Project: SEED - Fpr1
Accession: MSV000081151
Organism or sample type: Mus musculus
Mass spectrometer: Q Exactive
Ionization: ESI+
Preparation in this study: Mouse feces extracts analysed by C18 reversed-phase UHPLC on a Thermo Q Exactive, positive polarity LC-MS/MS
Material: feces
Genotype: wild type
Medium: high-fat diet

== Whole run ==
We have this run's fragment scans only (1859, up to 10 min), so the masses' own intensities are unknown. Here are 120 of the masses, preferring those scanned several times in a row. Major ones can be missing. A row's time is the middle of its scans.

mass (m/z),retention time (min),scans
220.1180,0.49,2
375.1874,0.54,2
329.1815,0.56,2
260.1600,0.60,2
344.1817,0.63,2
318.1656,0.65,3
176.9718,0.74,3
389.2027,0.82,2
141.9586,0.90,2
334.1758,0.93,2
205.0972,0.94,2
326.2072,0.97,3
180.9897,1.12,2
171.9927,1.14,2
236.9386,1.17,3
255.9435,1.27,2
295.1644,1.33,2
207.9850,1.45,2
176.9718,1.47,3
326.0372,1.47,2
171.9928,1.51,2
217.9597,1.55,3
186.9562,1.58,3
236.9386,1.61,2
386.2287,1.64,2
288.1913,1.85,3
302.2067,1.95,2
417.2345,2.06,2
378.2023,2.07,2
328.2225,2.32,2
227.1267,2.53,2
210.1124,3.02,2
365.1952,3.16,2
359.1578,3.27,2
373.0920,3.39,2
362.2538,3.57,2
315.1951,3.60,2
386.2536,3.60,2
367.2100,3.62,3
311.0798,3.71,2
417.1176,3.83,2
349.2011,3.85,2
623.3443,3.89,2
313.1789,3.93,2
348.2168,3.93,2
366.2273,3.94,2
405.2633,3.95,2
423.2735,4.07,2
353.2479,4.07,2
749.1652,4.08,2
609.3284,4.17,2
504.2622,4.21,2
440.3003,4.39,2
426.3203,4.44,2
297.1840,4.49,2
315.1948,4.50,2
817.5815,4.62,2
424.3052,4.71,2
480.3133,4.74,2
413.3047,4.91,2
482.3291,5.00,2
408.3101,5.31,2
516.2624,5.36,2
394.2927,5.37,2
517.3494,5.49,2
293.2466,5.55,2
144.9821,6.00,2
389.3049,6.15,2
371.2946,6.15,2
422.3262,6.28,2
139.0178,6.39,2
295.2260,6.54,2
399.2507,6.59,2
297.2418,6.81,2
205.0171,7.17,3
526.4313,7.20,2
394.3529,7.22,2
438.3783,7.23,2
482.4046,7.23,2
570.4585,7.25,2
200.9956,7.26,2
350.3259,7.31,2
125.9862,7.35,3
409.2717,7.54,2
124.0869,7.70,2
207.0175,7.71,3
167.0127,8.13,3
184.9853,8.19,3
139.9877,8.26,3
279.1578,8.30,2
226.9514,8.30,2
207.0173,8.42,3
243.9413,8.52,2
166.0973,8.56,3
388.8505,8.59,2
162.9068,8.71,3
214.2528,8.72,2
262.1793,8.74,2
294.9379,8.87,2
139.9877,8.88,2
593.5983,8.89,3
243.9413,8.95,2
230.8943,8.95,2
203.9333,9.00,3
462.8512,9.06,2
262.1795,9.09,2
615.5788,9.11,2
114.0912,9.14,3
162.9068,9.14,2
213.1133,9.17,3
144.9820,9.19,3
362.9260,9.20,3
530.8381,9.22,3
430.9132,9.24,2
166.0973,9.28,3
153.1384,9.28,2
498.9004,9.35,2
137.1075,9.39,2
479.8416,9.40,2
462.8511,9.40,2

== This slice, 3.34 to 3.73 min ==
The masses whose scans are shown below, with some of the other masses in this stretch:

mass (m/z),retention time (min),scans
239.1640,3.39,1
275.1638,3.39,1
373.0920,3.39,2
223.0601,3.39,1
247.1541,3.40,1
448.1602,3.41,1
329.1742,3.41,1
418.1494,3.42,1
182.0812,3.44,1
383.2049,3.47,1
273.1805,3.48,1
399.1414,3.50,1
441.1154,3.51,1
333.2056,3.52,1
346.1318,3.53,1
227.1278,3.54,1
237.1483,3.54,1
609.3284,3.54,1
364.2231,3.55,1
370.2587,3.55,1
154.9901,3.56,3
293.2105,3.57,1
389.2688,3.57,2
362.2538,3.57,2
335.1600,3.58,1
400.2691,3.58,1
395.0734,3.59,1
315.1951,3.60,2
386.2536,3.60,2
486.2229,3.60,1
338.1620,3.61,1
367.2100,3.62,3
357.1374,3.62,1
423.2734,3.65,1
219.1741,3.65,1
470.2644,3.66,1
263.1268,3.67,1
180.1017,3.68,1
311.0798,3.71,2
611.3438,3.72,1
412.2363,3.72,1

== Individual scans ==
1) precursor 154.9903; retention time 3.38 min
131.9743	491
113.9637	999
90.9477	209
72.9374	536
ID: Likely inorganic or metal-containing ion. (p = 0.80)

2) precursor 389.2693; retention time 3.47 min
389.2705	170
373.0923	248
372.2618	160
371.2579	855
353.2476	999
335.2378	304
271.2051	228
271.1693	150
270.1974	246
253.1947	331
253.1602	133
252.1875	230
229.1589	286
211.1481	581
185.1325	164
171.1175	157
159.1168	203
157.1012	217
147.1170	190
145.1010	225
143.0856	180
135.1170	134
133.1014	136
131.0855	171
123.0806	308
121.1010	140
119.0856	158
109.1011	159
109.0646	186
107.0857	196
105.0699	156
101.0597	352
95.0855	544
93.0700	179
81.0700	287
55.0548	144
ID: Ion formula C24H37O4+; adduct and structure open. (p = 1.00). Likely class: Steroids and steroid derivatives.
Assigned peaks: 55.0548: C4H7+; 81.0700: C6H9+; 93.0700: C7H9+; 95.0855: C7H11+; 101.0597: C5H9O2+; 105.0699: C8H9+; 107.0857: C8H11+; 109.0646: C7H9O+; 109.1011: C8H13+; 119.0856: C9H11+; 121.1010: C9H13+; 123.0806: C8H11O+; 131.0855: C10H11+; 133.1014: C10H13+; 135.1170: C10H15+; 143.0856: C11H11+; 145.1010: C11H13+; 147.1170: C11H15+; 157.1012: C12H13+; 159.1168: C12H15+; 171.1175: C13H15+; 185.1325: C14H17+; 211.1481: C16H19+ (C8H18O4 lost); 229.1589: C16H21O+ (C8H16O3 lost); 252.1875: C19H24+•; 253.1947: C19H25+ (C5H12O4 lost); 270.1974: C19H26O+•; 271.1693: C18H23O2+ (C6H14O2 lost); 271.2051: C19H27O+ (C5H10O3 lost); 335.2378: C24H31O+ (3 H2O lost); 353.2476: C24H33O2+ (2 H2O lost); 371.2579: C24H35O3+ (H2O lost); 389.2705: C24H37O4+ precursor

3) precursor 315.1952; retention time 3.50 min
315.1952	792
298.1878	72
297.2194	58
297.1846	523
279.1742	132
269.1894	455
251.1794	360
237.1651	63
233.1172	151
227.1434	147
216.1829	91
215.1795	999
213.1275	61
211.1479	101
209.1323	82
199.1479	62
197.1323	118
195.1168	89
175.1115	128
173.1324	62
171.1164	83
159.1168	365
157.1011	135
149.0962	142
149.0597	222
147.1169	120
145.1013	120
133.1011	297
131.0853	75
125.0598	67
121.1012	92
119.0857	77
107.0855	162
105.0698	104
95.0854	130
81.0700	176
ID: Ion formula C20H27O3+; adduct and structure open. (p = 0.99).
Assigned peaks: 81.0700: C6H9+; 95.0854: C7H11+; 105.0698: C8H9+; 107.0855: C8H11+; 119.0857: C9H11+ (C11H16O3 lost); 121.1012: C9H13+ (C11H14O3 lost); 125.0598: C7H9O2+ (C13H18O lost); 131.0853: C10H11+ (C10H16O3 lost); 133.1011: C10H13+ (C10H14O3 lost); 145.1013: C11H13+ (C9H14O3 lost); 147.1169: C11H15+ (C9H12O3 lost); 149.0597: C9H9O2+ (C11H18O lost); 149.0962: C10H13O+ (C10H14O2 lost); 157.1011: C12H13+ (C8H14O3 lost); 159.1168: C12H15+ (C8H12O3 lost); 171.1164: C13H15+ (C7H12O3 lost); 173.1324: C13H17+ (C7H10O3 lost); 175.1115: C12H15O+ (C8H12O2 lost); 195.1168: C15H15+ (C5H12O3 lost); 197.1323: C15H17+ (C5H10O3 lost); 199.1479: C15H19+ (C5H8O3 lost); 209.1323: C16H17+ (C4H10O3 lost); 211.1479: C16H19+ (C4H8O3 lost); 213.1275: C15H17O+ (C5H10O2 lost); 215.1795: C16H23+ (C4H4O3 lost); 227.1434: C16H19O+ (C4H8O2 lost); 233.1172: C14H17O3+ (C6H10 lost); 251.1794: C19H23+ (CH2O2 + H2O lost); 269.1894: C19H25O+ (CH2O2 lost); 279.1742: C20H23O+ (2 H2O lost); 297.1846: C20H25O2+ (H2O lost); 315.1952: C20H27O3+ precursor

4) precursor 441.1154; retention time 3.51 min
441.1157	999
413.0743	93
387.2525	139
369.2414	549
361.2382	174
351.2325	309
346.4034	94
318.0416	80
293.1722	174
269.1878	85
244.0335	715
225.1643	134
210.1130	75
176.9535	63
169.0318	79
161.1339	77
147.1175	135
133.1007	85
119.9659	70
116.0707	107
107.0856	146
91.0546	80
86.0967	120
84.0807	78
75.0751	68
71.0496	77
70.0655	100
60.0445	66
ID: Fragments with one fitting formula: 147.1175 C11H15+, 133.1007 C10H13+, 116.0707 C5H10NO2+, 107.0856 C8H11+, 91.0546 C7H7+, 86.0967 C5H12N+, 84.0807 C5H10N+, 71.0496 C4H7O+, 70.0655 C4H8N+, 60.0445 C2H6NO+. Possible markers: 86.0967 (leucine or isoleucine immonium). No formula scored well. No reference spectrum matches.

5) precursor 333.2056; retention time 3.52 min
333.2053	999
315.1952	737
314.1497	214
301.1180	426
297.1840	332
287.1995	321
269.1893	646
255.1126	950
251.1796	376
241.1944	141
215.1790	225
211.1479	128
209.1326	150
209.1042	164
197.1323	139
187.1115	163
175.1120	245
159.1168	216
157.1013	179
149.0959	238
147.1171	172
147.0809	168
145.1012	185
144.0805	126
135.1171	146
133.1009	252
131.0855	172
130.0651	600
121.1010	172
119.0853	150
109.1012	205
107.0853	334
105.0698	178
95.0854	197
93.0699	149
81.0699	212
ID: C20H29O4+; most likely C20H28O4 as [M+H]+. No structure assigned. This scan alone may not settle the call. (p = 0.84).
Assigned peaks: 81.0699: C6H9+; 93.0699: C7H9+; 95.0854: C7H11+; 105.0698: C8H9+; 107.0853: C8H11+; 109.1012: C8H13+; 119.0853: C9H11+; 121.1010: C9H13+; 131.0855: C10H11+; 133.1009: C10H13+; 135.1171: C10H15+ (C10H14O4 lost); 145.1012: C11H13+ (C9H16O4 lost); 147.0809: C10H11O+ (C10H18O3 lost); 147.1171: C11H15+ (C9H14O4 lost); 149.0959: C10H13O+ (C10H16O3 lost); 157.1013: C12H13+ (C8H16O4 lost); 159.1168: C12H15+ (C8H14O4 lost); 175.1120: C12H15O+ (C8H14O3 lost); 187.1115: C13H15O+ (C7H14O3 lost); 197.1323: C15H17+ (C5H12O4 lost); 211.1479: C16H19+ (C4H10O4 lost); 215.1790: C16H23+ (C4H6O4 lost); 241.1944: C18H25+ (C2H4O4 lost); 251.1796: C19H23+; 269.1893: C19H25O+ (CH2O2 + H2O lost); 287.1995: C19H27O2+ (CH2O2 lost); 297.1840: C20H25O2+ (2 H2O lost); 315.1952: C20H27O3+ (H2O lost); 333.2053: C20H29O4+ precursor

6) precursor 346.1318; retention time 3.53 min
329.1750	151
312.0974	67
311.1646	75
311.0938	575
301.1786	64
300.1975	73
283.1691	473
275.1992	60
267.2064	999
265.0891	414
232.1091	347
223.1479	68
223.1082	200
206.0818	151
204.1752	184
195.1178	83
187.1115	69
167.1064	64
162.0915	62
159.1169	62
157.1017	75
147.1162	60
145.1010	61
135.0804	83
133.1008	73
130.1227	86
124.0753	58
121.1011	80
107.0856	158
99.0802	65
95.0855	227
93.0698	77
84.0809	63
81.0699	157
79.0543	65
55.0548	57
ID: Fragments with one fitting formula: 159.1169 C12H15+, 157.1017 C12H13+, 147.1162 C11H15+, 145.1010 C11H13+, 135.0804 C9H11O+, 133.1008 C10H13+, 130.1227 C7H16NO+, 121.1011 C9H13+, 107.0856 C8H11+, 95.0855 C7H11+, 93.0698 C7H9+, 84.0809 C5H10N+, 81.0699 C6H9+, 79.0543 C6H7+, 55.0548 C4H7+. No formula scored well. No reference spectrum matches.

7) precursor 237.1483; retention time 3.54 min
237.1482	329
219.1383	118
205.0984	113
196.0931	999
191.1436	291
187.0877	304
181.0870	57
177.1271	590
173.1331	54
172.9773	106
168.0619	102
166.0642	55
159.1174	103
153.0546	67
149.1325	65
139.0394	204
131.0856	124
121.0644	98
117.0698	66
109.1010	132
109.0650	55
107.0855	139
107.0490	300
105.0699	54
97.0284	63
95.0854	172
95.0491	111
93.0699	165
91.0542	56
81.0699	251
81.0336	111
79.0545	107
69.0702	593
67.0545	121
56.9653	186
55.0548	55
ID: Ion formula C14H21O3+; adduct and structure open. (p = 1.00).
Assigned peaks: 55.0548: C4H7+ (C10H14O3 lost); 67.0545: C5H7+ (C9H14O3 lost); 69.0702: C5H9+ (C9H12O3 lost); 79.0545: C6H7+ (C8H14O3 lost); 81.0336: C5H5O+ (C9H16O2 lost); 81.0699: C6H9+ (C8H12O3 lost); 91.0542: C7H7+ (C7H14O3 lost); 93.0699: C7H9+ (C7H12O3 lost); 95.0491: C6H7O+ (C8H14O2 lost); 95.0854: C7H11+ (C7H10O3 lost); 97.0284: C5H5O2+ (C9H16O lost); 105.0699: C8H9+ (C6H12O3 lost); 107.0490: C7H7O+ (C7H14O2 lost); 107.0855: C8H11+ (C6H10O3 lost); 109.0650: C7H9O+ (C7H12O2 lost); 109.1010: C8H13+ (C6H8O3 lost); 117.0698: C9H9+ (C5H12O3 lost); 121.0644: C8H9O+ (C6H12O2 lost); 131.0856: C10H11+ (C4H10O3 lost); 139.0394: C7H7O3+ (C7H14 lost); 149.1325: C11H17+ (C3H4O3 lost); 153.0546: C8H9O3+ (C6H12 lost); 159.1174: C12H15+ (C2H6O3 lost); 173.1331: C13H17+ (CH2O2 + H2O lost); 177.1271: C12H17O+ (C2H4O2 lost); 191.1436: C13H19O+ (CH2O2 lost); 219.1383: C14H19O2+ (H2O lost); 237.1482: C14H21O3+ precursor

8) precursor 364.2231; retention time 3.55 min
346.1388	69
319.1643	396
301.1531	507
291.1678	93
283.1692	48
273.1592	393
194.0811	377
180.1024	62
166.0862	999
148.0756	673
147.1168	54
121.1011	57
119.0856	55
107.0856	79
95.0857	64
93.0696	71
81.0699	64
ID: Neutral losses: C3H9NO2 to 273.1592. Fragments with one fitting formula: 147.1168 C11H15+, 121.1011 C9H13+, 119.0856 C9H11+, 107.0856 C8H11+, 95.0857 C7H11+, 93.0696 C7H9+, 81.0699 C6H9+. No formula scored well. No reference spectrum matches.

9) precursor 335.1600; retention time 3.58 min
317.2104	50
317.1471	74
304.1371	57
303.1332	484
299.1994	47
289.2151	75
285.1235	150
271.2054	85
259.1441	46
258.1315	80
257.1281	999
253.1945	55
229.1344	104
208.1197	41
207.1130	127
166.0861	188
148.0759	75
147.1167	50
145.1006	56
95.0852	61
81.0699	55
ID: Ion formula probably C17H23N2O5+. This ion alone may not settle the call. (p = 0.81).
Assigned peaks: 81.0699: C6H9+; 95.0852: C7H11+; 145.1006: C11H13+ (C6H10N2O5 lost); 147.1167: C11H15+ (C6H8N2O5 lost); 148.0759: C9H10NO+ (C8H13NO4 lost); 166.0861: C9H12NO2+ (C8H11NO3 lost); 207.1130: C11H15N2O2+ (C6H8O3 lost); 229.1344: C14H17N2O+ (C3H6O4 lost); 257.1281: C15H17N2O2+ (C2H6O3 lost); 259.1441: C15H19N2O2+ (C2H4O3 lost); 285.1235: C16H17N2O3+; 303.1332: C16H19N2O4+ (CH4O lost)

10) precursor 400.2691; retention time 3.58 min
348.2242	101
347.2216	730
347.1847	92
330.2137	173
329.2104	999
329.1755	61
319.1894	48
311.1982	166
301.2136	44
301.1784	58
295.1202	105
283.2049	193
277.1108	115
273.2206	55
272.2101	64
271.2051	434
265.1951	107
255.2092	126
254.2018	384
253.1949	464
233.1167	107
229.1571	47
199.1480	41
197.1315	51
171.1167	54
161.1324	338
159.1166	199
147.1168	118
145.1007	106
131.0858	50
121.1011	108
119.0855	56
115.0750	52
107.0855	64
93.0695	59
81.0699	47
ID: [M+NH4]+ of C21H34O6; a weak lead is CC12CCC(O)CC1CCC1C2C(O)CC2(C)C1CCC2(O)C(O)C(=O)O or something close to it. (p = 0.52). Likely class: Steroids and steroid derivatives.
Possible structures for C21H34O6 [M+NH4]+ (probability): CC12CCC(O)CC1CCC1C2C(O)CC2(C)C1CCC2(O)C(O)C(=O)O, p=0.37; not listed, p=0.63
Assigned peaks: 81.0699: C6H9+; 93.0695: C7H9+; 107.0855: C8H11+; 115.0750: C6H11O2+; 119.0855: C9H11+; 121.1011: C9H13+; 131.0858: C10H11+; 145.1007: C11H13+; 147.1168: C11H15+; 159.1166: C12H15+; 161.1324: C12H17+; 171.1167: C13H15+; 197.1315: C15H17+; 199.1480: C15H19+; 253.1949: C19H25+; 254.2018: C19H26+•; 265.1951: C20H25+; 271.2051: C19H27O+; 273.2206: C19H29O+; 283.2049: C20H27O+; 301.1784: C19H25O3+; 319.1894: C19H27O4+; 329.2104: C21H29O3+; 347.2216: C21H31O4+ (2 H2O + NH3 lost)

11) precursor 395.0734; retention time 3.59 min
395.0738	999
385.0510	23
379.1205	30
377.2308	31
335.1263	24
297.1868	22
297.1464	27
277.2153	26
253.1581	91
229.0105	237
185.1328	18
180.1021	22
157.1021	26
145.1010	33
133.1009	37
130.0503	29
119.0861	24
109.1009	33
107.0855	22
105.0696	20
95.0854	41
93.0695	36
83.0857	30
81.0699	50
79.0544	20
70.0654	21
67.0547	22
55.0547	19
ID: Ion formula C19H16NaO8+; adduct and structure open. (p = 0.91).
Assigned peaks: 55.0547: C4H7+; 67.0547: C5H7+; 79.0544: C6H7+; 81.0699: C6H9+; 93.0695: C7H9+; 95.0854: C7H11+; 105.0696: C8H9+; 107.0855: C8H11+; 119.0861: C9H11+; 145.1010: C11H13+; 157.1021: C12H13+; 229.0105: C10H6NaO5+ (C9H10O3 lost); 395.0738: C19H16NaO8+ precursor

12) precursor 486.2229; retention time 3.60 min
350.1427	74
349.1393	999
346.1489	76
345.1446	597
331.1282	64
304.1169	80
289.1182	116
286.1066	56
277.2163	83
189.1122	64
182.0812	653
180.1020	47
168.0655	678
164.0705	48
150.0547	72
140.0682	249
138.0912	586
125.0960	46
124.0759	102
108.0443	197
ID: Fragments with one fitting formula: 168.0655 C8H10NO3+, 138.0912 C8H12NO+, 124.0759 C7H10NO+, 108.0443 C6H6NO+. Ranked ion formulas (unconfirmed): C25H32N3O7+, score 0.19. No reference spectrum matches.

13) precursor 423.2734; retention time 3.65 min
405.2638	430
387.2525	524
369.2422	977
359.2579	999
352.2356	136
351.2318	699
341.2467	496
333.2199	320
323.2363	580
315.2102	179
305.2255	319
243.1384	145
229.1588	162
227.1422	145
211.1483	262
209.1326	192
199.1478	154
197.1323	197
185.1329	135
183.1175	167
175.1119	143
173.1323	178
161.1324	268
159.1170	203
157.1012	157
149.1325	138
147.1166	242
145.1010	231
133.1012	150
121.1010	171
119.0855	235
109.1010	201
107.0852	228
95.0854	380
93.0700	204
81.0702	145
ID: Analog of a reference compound (CC(CCC(=O)O)C1CCC2C3C(=O)C(O)C4CC(O)CCC4(C)C3CCC12C); mass difference +15.9949, +O. (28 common, 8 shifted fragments) Ion C24H39O6+, neutral C24H38O6. The formula is firmer than the structure.
Assigned peaks: 81.0702: C6H9+; 93.0700: C7H9+; 95.0854: C7H11+; 107.0852: C8H11+; 109.1010: C8H13+; 119.0855: C9H11+; 121.1010: C9H13+; 133.1012: C10H13+; 145.1010: C11H13+; 147.1166: C11H15+; 149.1325: C11H17+; 157.1012: C12H13+; 159.1170: C12H15+; 161.1324: C12H17+; 173.1323: C13H17+; 175.1119: C12H15O+; 183.1175: C14H15+; 185.1329: C14H17+; 197.1323: C15H17+; 199.1478: C15H19+; 211.1483: C16H19+; 227.1422: C16H19O+; 229.1588: C16H21O+ (C8H18O5 lost); 323.2363: C23H31O+; 333.2199: C24H29O+; 341.2467: C23H33O2+; 351.2318: C24H31O2+; 359.2579: C23H35O3+ (CH2O2 + H2O lost); 369.2422: C24H33O3+ (3 H2O lost); 387.2525: C24H35O4+ (2 H2O lost); 405.2638: C24H37O5+ (H2O lost)

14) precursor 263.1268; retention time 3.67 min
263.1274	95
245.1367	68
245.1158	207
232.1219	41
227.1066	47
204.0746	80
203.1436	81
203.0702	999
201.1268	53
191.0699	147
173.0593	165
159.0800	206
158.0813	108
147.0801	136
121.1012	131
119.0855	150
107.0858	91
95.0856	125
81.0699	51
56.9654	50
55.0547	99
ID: Ion formula probably C15H19O4+. (p = 0.88).
Assigned peaks: 55.0547: C4H7+; 81.0699: C6H9+ (C9H10O4 lost); 95.0856: C7H11+ (C8H8O4 lost); 107.0858: C8H11+ (C7H8O4 lost); 119.0855: C9H11+ (C6H8O4 lost); 121.1012: C9H13+ (C6H6O4 lost); 147.0801: C10H11O+ (C5H8O3 lost); 159.0800: C11H11O+ (C4H8O3 lost); 173.0593: C11H9O2+ (C4H10O2 lost); 191.0699: C11H11O3+ (C4H8O lost); 201.1268: C14H17O+ (CH2O3 lost); 203.0702: C12H11O3+ (C3H8O lost); 227.1066: C15H15O2+ (2 H2O lost); 263.1274: C15H19O4+ precursor

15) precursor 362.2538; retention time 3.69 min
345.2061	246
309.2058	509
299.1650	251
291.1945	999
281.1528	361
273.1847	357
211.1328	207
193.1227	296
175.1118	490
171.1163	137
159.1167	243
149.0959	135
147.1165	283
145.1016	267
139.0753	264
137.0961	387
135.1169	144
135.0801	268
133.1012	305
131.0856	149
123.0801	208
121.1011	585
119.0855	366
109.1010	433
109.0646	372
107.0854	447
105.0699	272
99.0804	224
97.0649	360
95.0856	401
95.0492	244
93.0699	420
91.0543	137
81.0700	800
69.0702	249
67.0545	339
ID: C18H36NO6+; most likely C18H32O6 as [M+NH4]+. No structure assigned. (p = 0.94).
Possible structures for C18H32O6 [M+NH4]+ (probability): delta14-10-PhytoF, CCC(O)C=CC1OC(C(O)CCCCCCCC(=O)O)CC1O, p=0.12; delta14-9-PhytoF, CCC(O)C=CC(O)C1CC(O)C(CCCCCCCC(=O)O)O1, p=0.06; FA 18:2+4O, CCC(O)C1CC(O)C(C=CC(O)CCCCCCCC(=O)O)O1, p=0.06; delta10-13-PhytoF, CCC1OC(C(O)C=CC(O)CCCCCCCC(=O)O)CC1O, p=0.05; not listed, p=0.71
Assigned peaks: 67.0545: C5H7+; 69.0702: C5H9+; 81.0700: C6H9+; 91.0543: C7H7+; 93.0699: C7H9+; 95.0492: C6H7O+; 95.0856: C7H11+; 97.0649: C6H9O+; 99.0804: C6H11O+; 105.0699: C8H9+; 107.0854: C8H11+; 109.0646: C7H9O+; 109.1010: C8H13+; 119.0855: C9H11+; 121.1011: C9H13+; 123.0801: C8H11O+; 131.0856: C10H11+; 133.1012: C10H13+; 135.0801: C9H11O+; 135.1169: C10H15+; 137.0961: C9H13O+; 139.0753: C8H11O2+; 145.1016: C11H13+; 147.1165: C11H15+; 149.0959: C10H13O+; 159.1167: C12H15+; 171.1163: C13H15+; 175.1118: C12H15O+; 193.1227: C12H17O2+; 273.1847: C18H25O2+; 291.1945: C18H27O3+; 309.2058: C18H29O4+ (2 H2O + NH3 lost)

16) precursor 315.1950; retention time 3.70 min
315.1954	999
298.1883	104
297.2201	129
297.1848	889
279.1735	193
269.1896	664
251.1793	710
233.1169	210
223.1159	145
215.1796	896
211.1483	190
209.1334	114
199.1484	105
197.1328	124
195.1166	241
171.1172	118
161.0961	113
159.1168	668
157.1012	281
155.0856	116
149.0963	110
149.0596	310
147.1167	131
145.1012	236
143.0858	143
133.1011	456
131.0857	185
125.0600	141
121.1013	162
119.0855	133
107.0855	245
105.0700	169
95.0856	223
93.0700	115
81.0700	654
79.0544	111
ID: Comes out with scan 5, and the two masses fit one molecule, C20H28O4, as [M+H]+ there and [M+H-H2O]+ here. The ion is then C20H27O3+.
Assigned peaks: 79.0544: C6H7+; 81.0700: C6H9+; 93.0700: C7H9+; 95.0856: C7H11+; 105.0700: C8H9+; 107.0855: C8H11+; 119.0855: C9H11+ (C11H16O3 lost); 121.1013: C9H13+ (C11H14O3 lost); 131.0857: C10H11+ (C10H16O3 lost); 133.1011: C10H13+ (C10H14O3 lost); 143.0858: C11H11+ (C9H16O3 lost); 145.1012: C11H13+ (C9H14O3 lost); 147.1167: C11H15+ (C9H12O3 lost); 155.0856: C12H11+ (C8H16O3 lost); 157.1012: C12H13+ (C8H14O3 lost); 159.1168: C12H15+ (C8H12O3 lost); 171.1172: C13H15+ (C7H12O3 lost); 195.1166: C15H15+ (C5H12O3 lost); 197.1328: C15H17+ (C5H10O3 lost); 199.1484: C15H19+ (C5H8O3 lost); 209.1334: C16H17+ (C4H10O3 lost); 211.1483: C16H19+ (C4H8O3 lost); 215.1796: C16H23+ (C4H4O3 lost); 251.1793: C19H23+ (CH2O2 + H2O lost); 269.1896: C19H25O+ (CH2O2 lost); 279.1735: C20H23O+ (2 H2O lost); 297.1848: C20H25O2+ (H2O lost); 315.1954: C20H27O3+ precursor

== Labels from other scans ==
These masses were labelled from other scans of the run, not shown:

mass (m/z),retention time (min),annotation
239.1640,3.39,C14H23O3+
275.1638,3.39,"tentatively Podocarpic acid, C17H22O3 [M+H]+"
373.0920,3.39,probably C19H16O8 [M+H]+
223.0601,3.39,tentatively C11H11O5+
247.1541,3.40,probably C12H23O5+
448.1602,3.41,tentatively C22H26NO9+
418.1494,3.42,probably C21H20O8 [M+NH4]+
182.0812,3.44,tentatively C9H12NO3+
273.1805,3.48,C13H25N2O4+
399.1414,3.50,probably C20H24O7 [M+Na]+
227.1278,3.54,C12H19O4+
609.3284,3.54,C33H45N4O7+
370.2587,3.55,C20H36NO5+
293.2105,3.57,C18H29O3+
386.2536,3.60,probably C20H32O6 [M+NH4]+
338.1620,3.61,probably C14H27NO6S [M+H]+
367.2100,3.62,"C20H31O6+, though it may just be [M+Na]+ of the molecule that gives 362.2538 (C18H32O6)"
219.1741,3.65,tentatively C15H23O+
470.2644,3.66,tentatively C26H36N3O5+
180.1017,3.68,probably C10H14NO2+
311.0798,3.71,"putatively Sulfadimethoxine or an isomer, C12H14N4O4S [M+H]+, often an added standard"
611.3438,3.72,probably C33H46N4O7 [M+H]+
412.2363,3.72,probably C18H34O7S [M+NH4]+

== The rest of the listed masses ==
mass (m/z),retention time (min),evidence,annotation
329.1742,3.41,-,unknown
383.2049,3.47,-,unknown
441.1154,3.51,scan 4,unknown
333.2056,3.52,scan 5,probably C20H28O4 [M+H]+
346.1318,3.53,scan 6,unknown
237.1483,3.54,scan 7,C14H21O3+
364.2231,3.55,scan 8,unknown
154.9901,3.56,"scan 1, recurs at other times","probably an inorganic or metal-containing ion (perhaps background, or a peak's tail)"
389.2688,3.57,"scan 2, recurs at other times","C24H37O4+ (perhaps background, or a peak's tail)"
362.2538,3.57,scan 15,probably C18H32O6 [M+NH4]+
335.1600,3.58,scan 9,tentatively C17H23N2O5+
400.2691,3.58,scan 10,"tentatively CC12CCC(O)CC1CCC1C2C(O)CC2(C)C1CCC2(O)C(O)C(=O)O or an isomer, C21H34O6 [M+NH4]+"
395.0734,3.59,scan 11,C19H16NaO8+
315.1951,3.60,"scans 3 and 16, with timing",probably [M+H-H2O]+ of the molecule that gives 333.2056 (C20H28O4)
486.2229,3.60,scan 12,unknown
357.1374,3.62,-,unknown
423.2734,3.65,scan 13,C24H39O6+
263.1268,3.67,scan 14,tentatively C15H19O4+

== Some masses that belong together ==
- At 3.52 min, 2 masses probably come from one molecule, C20H28O4: 333.2056 [M+H]+ and 315.1951 [M+H-H2O]+.